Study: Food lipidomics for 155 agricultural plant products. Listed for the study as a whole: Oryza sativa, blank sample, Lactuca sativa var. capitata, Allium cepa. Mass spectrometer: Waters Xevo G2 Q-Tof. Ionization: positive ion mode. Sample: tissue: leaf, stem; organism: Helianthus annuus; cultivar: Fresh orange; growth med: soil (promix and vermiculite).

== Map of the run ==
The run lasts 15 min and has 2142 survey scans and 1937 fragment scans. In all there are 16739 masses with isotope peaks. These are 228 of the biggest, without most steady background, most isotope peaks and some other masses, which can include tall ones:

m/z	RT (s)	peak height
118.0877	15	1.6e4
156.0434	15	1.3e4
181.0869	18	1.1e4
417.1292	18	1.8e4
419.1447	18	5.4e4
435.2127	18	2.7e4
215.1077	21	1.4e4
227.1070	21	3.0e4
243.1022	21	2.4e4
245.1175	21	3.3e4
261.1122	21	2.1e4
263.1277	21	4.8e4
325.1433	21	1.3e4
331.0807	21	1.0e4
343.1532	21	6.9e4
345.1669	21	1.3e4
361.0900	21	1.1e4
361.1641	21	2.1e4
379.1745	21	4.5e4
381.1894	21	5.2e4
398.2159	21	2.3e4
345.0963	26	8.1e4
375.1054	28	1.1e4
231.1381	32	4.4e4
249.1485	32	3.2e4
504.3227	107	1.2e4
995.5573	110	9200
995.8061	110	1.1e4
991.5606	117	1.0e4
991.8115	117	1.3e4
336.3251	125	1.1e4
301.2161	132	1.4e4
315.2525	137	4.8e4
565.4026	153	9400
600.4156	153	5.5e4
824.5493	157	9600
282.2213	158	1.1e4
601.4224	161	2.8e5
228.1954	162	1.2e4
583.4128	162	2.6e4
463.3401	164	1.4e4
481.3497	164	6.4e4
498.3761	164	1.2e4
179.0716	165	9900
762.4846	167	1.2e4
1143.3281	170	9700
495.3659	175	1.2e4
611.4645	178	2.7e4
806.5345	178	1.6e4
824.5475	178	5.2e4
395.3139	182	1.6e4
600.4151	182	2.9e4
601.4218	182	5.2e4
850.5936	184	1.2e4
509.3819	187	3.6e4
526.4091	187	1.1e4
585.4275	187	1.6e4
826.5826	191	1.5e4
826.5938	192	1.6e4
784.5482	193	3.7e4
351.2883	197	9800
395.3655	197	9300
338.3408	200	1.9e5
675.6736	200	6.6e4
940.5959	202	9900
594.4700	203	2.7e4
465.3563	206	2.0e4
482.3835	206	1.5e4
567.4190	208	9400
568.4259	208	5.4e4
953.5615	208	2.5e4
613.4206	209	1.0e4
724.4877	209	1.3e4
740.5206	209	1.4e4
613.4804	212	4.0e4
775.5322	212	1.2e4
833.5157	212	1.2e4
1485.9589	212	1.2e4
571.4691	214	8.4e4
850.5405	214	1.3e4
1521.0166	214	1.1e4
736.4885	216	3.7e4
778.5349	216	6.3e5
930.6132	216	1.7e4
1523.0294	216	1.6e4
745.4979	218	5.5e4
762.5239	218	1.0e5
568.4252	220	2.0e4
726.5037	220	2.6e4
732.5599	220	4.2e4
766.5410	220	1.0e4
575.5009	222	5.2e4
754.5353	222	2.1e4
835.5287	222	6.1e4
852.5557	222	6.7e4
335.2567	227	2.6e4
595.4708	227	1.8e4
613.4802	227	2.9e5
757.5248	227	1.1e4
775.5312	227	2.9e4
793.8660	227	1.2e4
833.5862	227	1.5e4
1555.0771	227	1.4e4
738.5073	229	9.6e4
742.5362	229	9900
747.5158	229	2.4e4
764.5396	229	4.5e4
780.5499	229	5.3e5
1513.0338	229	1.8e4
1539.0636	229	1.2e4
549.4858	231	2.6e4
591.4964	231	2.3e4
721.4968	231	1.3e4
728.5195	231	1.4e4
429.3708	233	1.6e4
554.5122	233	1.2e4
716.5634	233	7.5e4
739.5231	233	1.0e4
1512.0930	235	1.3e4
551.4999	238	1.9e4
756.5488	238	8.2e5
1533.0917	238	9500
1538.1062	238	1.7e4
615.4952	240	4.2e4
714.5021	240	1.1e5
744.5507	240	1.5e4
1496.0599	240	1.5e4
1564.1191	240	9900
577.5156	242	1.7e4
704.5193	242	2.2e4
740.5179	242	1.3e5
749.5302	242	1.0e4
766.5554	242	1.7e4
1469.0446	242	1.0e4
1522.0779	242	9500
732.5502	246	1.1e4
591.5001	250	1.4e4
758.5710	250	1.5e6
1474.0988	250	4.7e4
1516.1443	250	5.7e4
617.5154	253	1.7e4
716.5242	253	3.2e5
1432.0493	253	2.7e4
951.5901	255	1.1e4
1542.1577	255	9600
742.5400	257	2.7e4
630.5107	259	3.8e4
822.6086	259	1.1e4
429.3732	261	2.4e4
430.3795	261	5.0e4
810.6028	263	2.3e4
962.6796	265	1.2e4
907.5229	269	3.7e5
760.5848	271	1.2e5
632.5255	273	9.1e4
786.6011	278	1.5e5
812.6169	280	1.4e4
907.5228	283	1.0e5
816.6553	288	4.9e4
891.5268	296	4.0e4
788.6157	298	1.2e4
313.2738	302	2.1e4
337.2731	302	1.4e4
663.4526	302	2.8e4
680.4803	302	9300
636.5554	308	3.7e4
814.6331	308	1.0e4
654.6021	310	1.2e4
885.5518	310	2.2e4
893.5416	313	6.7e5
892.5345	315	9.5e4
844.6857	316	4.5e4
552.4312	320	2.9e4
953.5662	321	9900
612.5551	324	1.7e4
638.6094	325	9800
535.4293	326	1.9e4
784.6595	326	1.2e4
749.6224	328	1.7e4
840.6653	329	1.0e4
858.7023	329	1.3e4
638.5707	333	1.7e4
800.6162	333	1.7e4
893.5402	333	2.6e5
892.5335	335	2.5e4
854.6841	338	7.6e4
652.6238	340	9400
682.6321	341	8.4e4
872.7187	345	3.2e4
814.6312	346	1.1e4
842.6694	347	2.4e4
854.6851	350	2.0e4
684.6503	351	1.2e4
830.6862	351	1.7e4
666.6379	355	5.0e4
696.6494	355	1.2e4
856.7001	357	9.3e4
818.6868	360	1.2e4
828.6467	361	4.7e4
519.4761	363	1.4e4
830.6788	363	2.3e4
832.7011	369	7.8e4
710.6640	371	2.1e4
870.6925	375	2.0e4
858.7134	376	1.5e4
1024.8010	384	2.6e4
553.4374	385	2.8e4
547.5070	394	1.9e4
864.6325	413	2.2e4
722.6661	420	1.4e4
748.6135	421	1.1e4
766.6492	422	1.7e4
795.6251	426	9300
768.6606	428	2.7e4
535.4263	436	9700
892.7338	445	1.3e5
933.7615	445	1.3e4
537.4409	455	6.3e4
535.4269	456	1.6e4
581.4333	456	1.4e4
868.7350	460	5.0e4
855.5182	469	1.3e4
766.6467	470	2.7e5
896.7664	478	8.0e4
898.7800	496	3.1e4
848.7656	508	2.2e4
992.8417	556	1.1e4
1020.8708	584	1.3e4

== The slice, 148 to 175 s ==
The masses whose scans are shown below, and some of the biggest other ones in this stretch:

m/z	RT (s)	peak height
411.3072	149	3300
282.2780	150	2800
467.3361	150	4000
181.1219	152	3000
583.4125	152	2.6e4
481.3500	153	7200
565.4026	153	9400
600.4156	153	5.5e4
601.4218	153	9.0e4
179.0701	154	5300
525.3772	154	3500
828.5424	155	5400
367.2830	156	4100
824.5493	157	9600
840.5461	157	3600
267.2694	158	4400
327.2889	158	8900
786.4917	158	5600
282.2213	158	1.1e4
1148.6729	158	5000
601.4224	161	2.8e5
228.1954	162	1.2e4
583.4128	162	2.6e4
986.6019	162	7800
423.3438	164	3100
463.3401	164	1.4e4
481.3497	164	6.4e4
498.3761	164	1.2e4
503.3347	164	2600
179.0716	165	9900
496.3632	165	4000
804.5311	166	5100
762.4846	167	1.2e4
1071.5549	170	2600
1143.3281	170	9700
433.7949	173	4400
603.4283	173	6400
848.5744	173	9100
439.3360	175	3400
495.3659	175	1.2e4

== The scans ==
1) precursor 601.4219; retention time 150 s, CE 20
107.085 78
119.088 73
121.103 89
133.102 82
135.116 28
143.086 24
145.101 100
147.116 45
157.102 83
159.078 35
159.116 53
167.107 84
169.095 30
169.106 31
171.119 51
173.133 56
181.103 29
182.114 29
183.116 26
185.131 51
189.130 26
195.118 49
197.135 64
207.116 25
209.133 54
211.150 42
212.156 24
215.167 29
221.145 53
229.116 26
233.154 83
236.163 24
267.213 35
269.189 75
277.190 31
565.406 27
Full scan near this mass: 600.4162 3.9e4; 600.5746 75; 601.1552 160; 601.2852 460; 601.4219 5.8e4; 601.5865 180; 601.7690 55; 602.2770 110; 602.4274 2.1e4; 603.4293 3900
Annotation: The ion is C40H57O4+. Estimated probability 1.00. Likely class: Prenol lipids.
Assigned peaks: 565.406 = C40H53O2+ (loss of 2 H2O); 269.189 = C19H25O+; 267.213 = C20H27+; 233.154 = C15H21O2+; 211.150 = C16H19+; 209.133 = C16H17+; 207.116 = C16H15+; 195.118 = C15H15+; 185.131 = C14H17+; 183.116 = C14H15+; 181.103 = C14H13+; 173.133 = C13H17+; 167.107 = C10H15O2+; 159.116 = C12H15+; 157.102 = C12H13+; 147.116 = C11H15+; 145.101 = C11H13+; 143.086 = C11H11+; 135.116 = C10H15+; 133.102 = C10H13+; 107.085 = C8H11+

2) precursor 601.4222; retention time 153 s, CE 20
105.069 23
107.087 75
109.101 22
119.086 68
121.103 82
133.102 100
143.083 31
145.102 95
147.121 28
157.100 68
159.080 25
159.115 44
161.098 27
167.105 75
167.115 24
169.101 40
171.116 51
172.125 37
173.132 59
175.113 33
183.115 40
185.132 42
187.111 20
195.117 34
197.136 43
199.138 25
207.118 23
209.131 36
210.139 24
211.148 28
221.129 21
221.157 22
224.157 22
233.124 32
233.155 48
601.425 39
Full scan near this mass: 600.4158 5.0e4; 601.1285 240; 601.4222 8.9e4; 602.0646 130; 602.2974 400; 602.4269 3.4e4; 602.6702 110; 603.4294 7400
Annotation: The ion is C40H57O4+. Estimated probability 1.00. Likely class: Prenol lipids.
Assigned peaks: 601.425 = precursor; 233.155 = C15H21O2+; 211.148 = C16H19+; 209.131 = C16H17+; 207.118 = C16H15+; 195.117 = C15H15+; 187.111 = C13H15O+; 185.132 = C14H17+; 183.115 = C14H15+; 175.113 = C12H15O+; 173.132 = C13H17+; 171.116 = C13H15+; 169.101 = C13H13+; 167.105 = C10H15O2+; 159.080 = C11H11O+; 157.100 = C12H13+; 145.102 = C11H13+; 133.102 = C10H13+; 121.103 = C9H13+; 119.086 = C9H11+; 109.101 = C8H13+; 107.087 = C8H11+; 105.069 = C8H9+

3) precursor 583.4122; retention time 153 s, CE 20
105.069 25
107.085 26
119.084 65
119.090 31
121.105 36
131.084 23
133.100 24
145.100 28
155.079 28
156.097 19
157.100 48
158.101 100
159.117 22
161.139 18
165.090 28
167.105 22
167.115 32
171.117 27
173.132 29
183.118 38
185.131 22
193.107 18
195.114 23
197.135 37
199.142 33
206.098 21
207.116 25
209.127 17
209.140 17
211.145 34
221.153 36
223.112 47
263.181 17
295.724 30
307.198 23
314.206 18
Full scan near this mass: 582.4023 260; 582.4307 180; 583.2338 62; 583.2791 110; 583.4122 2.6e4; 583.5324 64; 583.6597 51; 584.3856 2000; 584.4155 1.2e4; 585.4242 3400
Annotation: Ion formula probably C40H55O3+. Some main peaks are unassigned, so the spectrum may be mixed.

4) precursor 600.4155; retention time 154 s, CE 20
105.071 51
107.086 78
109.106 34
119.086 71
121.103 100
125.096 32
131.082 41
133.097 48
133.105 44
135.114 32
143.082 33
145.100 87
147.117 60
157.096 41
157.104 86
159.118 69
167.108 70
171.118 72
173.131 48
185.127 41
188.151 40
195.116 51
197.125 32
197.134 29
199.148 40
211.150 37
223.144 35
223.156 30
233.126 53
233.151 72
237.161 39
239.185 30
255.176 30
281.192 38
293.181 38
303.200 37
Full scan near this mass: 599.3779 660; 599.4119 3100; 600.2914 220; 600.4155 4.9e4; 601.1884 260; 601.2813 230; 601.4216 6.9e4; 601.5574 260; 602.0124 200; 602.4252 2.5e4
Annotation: Fragments with one fitting formula: 147.117 C11H15+, 119.086 C9H11+, 107.086 C8H11+. Formula: undetermined. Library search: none.

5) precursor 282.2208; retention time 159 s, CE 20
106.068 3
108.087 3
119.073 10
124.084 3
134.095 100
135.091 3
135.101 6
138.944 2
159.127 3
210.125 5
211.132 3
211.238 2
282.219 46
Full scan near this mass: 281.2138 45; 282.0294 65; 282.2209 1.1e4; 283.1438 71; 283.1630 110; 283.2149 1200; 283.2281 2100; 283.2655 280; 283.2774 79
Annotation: Ion formula probably C20H28N+. A better scan would help confirm this. Some main peaks are unassigned, so the spectrum may be mixed.

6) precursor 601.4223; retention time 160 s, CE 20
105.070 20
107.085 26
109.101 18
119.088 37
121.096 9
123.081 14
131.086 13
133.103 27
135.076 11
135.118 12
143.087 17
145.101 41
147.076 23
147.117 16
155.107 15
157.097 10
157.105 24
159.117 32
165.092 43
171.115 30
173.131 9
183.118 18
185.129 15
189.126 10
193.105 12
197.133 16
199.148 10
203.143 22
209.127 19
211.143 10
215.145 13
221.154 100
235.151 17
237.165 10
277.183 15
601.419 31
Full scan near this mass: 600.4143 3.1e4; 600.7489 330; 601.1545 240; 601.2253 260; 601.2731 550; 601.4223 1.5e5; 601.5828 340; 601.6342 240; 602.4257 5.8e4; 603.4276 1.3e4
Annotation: The ion is C40H57O4+. Estimated probability 1.00. Likely class: Prenol lipids.
Assigned peaks: 601.419 = precursor; 237.165 = C18H21+; 221.154 = C14H21O2+; 203.143 = C14H19O+; 199.148 = C15H19+; 197.133 = C15H17+; 183.118 = C14H15+; 173.131 = C13H17+; 165.092 = C10H13O2+; 159.117 = C12H15+; 155.107 = C9H15O2+; 147.117 = C11H15+; 145.101 = C11H13+; 133.103 = C10H13+; 131.086 = C10H11+; 123.081 = C8H11O+; 109.101 = C8H13+; 107.085 = C8H11+; 105.070 = C8H9+

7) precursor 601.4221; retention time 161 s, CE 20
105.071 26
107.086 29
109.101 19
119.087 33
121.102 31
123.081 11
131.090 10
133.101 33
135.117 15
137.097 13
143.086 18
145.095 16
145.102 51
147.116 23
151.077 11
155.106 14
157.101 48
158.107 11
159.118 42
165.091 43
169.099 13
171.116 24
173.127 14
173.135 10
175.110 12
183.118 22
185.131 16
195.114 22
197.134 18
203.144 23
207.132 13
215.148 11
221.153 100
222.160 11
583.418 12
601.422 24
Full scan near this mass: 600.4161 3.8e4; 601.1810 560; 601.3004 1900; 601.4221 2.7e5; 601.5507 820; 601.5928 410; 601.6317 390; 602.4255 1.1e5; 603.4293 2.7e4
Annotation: The ion is C40H57O4+. Estimated probability 1.00. Likely class: Prenol lipids.
Assigned peaks: 601.422 = precursor; 583.418 = C40H55O3+ (loss of H2O); 221.153 = C14H21O2+; 203.144 = C14H19O+; 197.134 = C15H17+; 185.131 = C14H17+; 183.118 = C14H15+; 175.110 = C12H15O+; 171.116 = C13H15+; 165.091 = C10H13O2+; 159.118 = C12H15+; 157.101 = C12H13+; 155.106 = C9H15O2+; 147.116 = C11H15+; 145.102 = C11H13+; 143.086 = C11H11+; 137.097 = C9H13O+; 135.117 = C10H15+; 133.101 = C10H13+; 123.081 = C8H11O+; 121.102 = C9H13+; 119.087 = C9H11+; 109.101 = C8H13+; 107.086 = C8H11+; 105.071 = C8H9+

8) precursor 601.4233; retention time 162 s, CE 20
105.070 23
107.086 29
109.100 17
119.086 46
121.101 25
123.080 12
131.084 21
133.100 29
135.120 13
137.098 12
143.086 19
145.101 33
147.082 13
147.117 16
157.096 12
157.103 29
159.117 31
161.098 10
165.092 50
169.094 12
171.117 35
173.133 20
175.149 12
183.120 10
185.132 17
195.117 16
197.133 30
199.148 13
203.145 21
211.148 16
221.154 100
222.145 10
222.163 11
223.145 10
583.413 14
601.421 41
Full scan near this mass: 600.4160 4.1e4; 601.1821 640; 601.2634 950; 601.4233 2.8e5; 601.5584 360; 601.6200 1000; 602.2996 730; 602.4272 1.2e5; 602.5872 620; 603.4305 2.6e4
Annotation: The ion is C40H57O4+. Estimated probability 1.00. Likely class: Prenol lipids.
Assigned peaks: 601.421 = precursor; 583.413 = C40H55O3+ (loss of H2O); 221.154 = C14H21O2+; 211.148 = C16H19+; 203.145 = C14H19O+; 199.148 = C15H19+; 197.133 = C15H17+; 195.117 = C15H15+; 185.132 = C14H17+; 175.149 = C13H19+; 173.133 = C13H17+; 171.117 = C13H15+; 165.092 = C10H13O2+; 159.117 = C12H15+; 147.117 = C11H15+; 145.101 = C11H13+; 143.086 = C11H11+; 137.098 = C9H13O+; 133.100 = C10H13+; 131.084 = C10H11+; 123.080 = C8H11O+; 121.101 = C9H13+; 119.086 = C9H11+; 109.100 = C8H13+; 107.086 = C8H11+; 105.070 = C8H9+

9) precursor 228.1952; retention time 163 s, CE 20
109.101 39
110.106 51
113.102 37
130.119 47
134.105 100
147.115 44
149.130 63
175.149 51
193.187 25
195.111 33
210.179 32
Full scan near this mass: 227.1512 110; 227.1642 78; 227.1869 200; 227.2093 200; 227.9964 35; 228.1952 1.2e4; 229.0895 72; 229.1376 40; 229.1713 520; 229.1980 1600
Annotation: Ion formula probably C13H26NO2+. Some main peaks are unassigned, so the spectrum may be mixed.

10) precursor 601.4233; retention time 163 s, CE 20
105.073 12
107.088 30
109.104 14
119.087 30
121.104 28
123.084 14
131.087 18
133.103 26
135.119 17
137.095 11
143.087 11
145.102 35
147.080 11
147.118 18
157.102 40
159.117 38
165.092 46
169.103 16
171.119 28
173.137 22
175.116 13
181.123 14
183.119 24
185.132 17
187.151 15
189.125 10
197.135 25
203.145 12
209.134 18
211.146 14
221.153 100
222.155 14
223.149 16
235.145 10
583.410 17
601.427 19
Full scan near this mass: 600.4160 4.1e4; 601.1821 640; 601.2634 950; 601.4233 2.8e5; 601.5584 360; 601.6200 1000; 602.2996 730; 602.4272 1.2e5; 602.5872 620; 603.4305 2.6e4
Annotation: The ion is C40H57O4+. Estimated probability 0.99. Likely class: Prenol lipids.
Assigned peaks: 601.427 = precursor; 583.410 = C40H55O3+ (loss of H2O); 223.149 = C17H19+; 221.153 = C14H21O2+; 209.134 = C16H17+; 203.145 = C14H19O+; 185.132 = C14H17+; 181.123 = C11H17O2+; 165.092 = C10H13O2+; 159.117 = C12H15+; 157.102 = C12H13+; 147.118 = C11H15+; 147.080 = C10H11O+; 145.102 = C11H13+; 143.087 = C11H11+; 137.095 = C9H13O+; 131.087 = C10H11+

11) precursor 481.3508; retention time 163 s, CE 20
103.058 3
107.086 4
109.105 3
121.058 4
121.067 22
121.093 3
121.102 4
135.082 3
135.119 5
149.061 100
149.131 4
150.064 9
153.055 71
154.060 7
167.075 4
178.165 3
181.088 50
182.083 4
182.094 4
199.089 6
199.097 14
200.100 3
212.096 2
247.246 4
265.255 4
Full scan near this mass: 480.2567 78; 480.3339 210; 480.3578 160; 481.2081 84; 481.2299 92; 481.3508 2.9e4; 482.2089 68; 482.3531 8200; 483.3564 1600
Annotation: Ion formula probably C28H49O6+. Another ion of the same compound would help confirm this. Estimated probability 0.85.
Assigned peaks: 199.097 = C10H15O4+; 153.055 = C8H9O3+; 149.061 = C9H9O2+; 121.102 = C9H13+

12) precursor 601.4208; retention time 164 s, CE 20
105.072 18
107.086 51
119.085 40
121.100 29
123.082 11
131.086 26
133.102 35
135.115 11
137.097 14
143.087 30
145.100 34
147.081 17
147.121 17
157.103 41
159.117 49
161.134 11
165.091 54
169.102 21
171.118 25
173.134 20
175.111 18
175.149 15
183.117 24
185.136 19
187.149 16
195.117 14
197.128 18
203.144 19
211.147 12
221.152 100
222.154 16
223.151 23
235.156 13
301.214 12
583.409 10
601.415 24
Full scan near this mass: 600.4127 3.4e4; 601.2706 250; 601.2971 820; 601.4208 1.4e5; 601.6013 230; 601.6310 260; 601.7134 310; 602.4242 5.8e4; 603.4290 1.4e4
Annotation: The ion is C40H57O4+. Estimated probability 0.99. Likely class: Prenol lipids.
Assigned peaks: 583.409 = C40H55O3+ (loss of H2O); 301.214 = C20H29O2+; 221.152 = C14H21O2+; 211.147 = C16H19+; 203.144 = C14H19O+; 195.117 = C15H15+; 187.149 = C14H19+; 183.117 = C14H15+; 175.149 = C13H19+; 175.111 = C12H15O+; 173.134 = C13H17+; 171.118 = C13H15+; 169.102 = C13H13+; 165.091 = C10H13O2+; 159.117 = C12H15+; 157.103 = C12H13+; 147.081 = C10H11O+; 145.100 = C11H13+; 137.097 = C9H13O+; 133.102 = C10H13+; 131.086 = C10H11+; 123.082 = C8H11O+; 121.100 = C9H13+; 119.085 = C9H11+; 107.086 = C8H11+

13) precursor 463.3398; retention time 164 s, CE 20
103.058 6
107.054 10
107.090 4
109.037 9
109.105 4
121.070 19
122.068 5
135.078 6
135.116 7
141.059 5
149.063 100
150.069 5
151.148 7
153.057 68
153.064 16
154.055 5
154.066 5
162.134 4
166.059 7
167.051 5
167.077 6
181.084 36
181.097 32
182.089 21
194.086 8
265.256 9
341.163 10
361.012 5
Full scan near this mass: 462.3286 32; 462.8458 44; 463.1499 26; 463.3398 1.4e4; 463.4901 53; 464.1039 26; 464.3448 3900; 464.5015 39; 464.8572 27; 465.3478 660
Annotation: Ion formula probably C28H47O5+. A better scan would help confirm this. Some main peaks are unassigned, so the spectrum may be mixed.

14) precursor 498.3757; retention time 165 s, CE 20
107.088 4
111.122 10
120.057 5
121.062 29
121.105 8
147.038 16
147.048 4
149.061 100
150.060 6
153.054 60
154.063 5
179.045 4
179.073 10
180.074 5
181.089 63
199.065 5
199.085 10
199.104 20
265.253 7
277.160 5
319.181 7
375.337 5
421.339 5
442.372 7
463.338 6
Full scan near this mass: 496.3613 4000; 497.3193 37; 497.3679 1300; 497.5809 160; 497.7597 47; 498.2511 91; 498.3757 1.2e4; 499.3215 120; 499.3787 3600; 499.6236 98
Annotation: Appears at about the same time as scan 11, and the two masses fit one molecule, C28H48O6, as [M+H]+ there and [M+NH4]+ here. The ion is then C28H52NO6+.
Assigned peaks: 463.338 = C28H47O5+ (loss of H2O + NH3); 265.253 = C18H33O+; 153.054 = C8H9O3+; 149.061 = C9H9O2+

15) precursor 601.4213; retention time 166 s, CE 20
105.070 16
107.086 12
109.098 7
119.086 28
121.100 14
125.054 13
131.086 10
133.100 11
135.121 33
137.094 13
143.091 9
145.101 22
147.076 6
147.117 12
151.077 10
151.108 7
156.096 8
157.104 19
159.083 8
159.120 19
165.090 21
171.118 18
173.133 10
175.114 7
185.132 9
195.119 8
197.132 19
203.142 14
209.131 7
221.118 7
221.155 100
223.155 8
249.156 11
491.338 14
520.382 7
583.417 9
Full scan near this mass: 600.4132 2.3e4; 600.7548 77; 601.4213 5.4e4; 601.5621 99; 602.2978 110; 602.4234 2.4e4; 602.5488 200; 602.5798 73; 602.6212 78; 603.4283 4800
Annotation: The ion is C40H57O4+. Estimated probability 1.00. Likely class: Prenol lipids.
Assigned peaks: 583.417 = C40H55O3+ (loss of H2O); 221.155 = C14H21O2+; 221.118 = C13H17O3+; 209.131 = C16H17+; 203.142 = C14H19O+; 197.132 = C15H17+; 185.132 = C14H17+; 173.133 = C13H17+; 171.118 = C13H15+; 165.090 = C10H13O2+; 147.117 = C11H15+; 145.101 = C11H13+; 133.100 = C10H13+; 131.086 = C10H11+; 121.100 = C9H13+; 119.086 = C9H11+; 107.086 = C8H11+; 105.070 = C8H9+

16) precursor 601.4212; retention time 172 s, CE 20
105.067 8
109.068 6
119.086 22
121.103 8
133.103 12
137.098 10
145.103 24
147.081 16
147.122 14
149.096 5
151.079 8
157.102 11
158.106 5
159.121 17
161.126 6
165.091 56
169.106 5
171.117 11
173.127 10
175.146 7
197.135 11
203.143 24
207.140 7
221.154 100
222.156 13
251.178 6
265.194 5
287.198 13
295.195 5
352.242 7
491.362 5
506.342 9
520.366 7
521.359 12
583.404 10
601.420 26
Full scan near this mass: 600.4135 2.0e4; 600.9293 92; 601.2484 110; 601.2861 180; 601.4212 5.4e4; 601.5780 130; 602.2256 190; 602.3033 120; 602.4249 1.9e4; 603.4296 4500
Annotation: The ion is C40H57O4+. Estimated probability 1.00. Likely class: Prenol lipids.
Assigned peaks: 601.420 = precursor; 521.359 = C34H49O4+ (loss of C6H8); 265.194 = C20H25+; 251.178 = C19H23+; 221.154 = C14H21O2+; 207.140 = C13H19O2+; 203.143 = C14H19O+; 171.117 = C13H15+; 165.091 = C10H13O2+; 157.102 = C12H13+; 149.096 = C10H13O+; 147.081 = C10H11O+; 119.086 = C9H11+

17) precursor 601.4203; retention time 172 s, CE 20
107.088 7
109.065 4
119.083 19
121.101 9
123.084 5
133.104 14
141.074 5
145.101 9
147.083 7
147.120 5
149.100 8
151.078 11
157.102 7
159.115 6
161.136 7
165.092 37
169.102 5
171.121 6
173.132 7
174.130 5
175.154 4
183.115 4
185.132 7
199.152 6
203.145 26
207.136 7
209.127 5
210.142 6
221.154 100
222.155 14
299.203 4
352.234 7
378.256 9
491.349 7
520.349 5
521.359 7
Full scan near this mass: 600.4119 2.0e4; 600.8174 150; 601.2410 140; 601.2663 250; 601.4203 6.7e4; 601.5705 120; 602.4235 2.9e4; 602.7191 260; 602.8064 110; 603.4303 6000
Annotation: The ion is C40H57O4+. Estimated probability 1.00. Likely class: Prenol lipids.
Assigned peaks: 521.359 = C34H49O4+ (loss of C6H8); 491.349 = C33H47O3+; 299.203 = C20H27O2+; 221.154 = C14H21O2+; 207.136 = C13H19O2+; 185.132 = C14H17+; 173.132 = C13H17+; 169.102 = C13H13+; 165.092 = C10H13O2+; 157.102 = C12H13+; 145.101 = C11H13+; 121.101 = C9H13+; 109.065 = C7H9O+

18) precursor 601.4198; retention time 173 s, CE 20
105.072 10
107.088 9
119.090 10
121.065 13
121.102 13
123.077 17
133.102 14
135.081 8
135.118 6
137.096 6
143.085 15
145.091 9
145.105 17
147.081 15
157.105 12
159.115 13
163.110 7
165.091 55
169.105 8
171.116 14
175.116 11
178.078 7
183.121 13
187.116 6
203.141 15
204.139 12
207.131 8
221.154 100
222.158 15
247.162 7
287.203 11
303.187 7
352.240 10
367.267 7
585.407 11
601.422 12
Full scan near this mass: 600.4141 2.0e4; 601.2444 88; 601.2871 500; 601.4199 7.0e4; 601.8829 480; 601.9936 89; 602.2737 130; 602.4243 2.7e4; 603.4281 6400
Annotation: The ion is C40H57O4+. Estimated probability 1.00. Likely class: Prenol lipids.
Assigned peaks: 601.422 = precursor; 287.203 = C19H27O2+; 221.154 = C14H21O2+; 203.141 = C14H19O+; 171.116 = C13H15+; 165.091 = C10H13O2+; 147.081 = C10H11O+; 143.085 = C11H11+; 137.096 = C9H13O+; 135.118 = C10H15+; 135.081 = C9H11O+; 133.102 = C10H13+; 121.102 = C9H13+; 121.065 = C8H9O+

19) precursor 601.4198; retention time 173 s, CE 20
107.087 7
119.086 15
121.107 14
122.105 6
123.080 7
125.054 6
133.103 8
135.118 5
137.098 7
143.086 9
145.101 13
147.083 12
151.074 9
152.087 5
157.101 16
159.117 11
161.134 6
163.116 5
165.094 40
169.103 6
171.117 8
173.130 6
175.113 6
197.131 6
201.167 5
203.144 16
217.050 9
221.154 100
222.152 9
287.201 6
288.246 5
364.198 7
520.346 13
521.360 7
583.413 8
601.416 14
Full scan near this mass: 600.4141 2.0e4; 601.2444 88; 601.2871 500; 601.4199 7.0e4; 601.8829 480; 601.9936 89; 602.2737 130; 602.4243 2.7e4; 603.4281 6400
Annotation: The ion is C40H57O4+. Estimated probability 1.00. Likely class: Prenol lipids.
Assigned peaks: 583.413 = C40H55O3+ (loss of H2O); 521.360 = C34H49O4+ (loss of C6H8); 287.201 = C19H27O2+; 221.154 = C14H21O2+; 217.050 = C12H9O4+; 203.144 = C14H19O+; 197.131 = C15H17+; 175.113 = C12H15O+; 171.117 = C13H15+; 159.117 = C12H15+; 157.101 = C12H13+; 151.074 = C9H11O2+; 145.101 = C11H13+; 143.086 = C11H11+; 135.118 = C10H15+; 123.080 = C8H11O+; 119.086 = C9H11+; 107.087 = C8H11+

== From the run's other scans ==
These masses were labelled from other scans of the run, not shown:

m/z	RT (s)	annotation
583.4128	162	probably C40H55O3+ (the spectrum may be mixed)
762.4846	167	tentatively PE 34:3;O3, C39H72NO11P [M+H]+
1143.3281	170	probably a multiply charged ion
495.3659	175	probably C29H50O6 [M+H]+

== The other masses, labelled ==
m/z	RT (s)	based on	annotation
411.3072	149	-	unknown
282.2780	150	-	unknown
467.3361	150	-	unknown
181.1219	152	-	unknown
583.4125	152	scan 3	tentatively C40H55O3+ (the spectrum may be mixed)
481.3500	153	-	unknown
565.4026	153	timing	probably an in-source fragment of the molecule that gives 601.4218 (C40H57O4+)
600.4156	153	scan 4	unknown
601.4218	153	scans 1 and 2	C40H57O4+
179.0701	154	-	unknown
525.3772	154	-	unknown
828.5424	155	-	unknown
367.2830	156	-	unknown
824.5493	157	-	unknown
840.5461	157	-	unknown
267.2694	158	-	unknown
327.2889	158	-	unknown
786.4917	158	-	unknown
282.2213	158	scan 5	tentatively C20H28N+ (the spectrum may be mixed)
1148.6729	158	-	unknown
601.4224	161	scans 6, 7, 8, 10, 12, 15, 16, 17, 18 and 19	C40H57O4+
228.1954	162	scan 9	tentatively C13H26NO2+ (the spectrum may be mixed)
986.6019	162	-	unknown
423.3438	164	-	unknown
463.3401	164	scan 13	tentatively C28H47O5+ (the spectrum may be mixed)
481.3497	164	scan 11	tentatively C28H49O6+, which with 503.3347 and 498.3761 fits [M+H]+ of C28H48O6
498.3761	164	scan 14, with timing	probably [M+NH4]+ of the molecule that gives 481.3497 (tentatively C28H48O6)
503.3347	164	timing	probably [M+Na]+ of the molecule that gives 481.3497 (tentatively C28H48O6)
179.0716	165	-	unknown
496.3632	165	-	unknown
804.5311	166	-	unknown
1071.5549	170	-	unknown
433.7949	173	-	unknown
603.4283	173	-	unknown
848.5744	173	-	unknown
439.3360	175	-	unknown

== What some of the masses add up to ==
- At 164 s, 3 masses probably come from one molecule, C28H48O6: 481.3497 [M+H]+, 503.3347 [M+Na]+ and 498.3761 [M+NH4]+.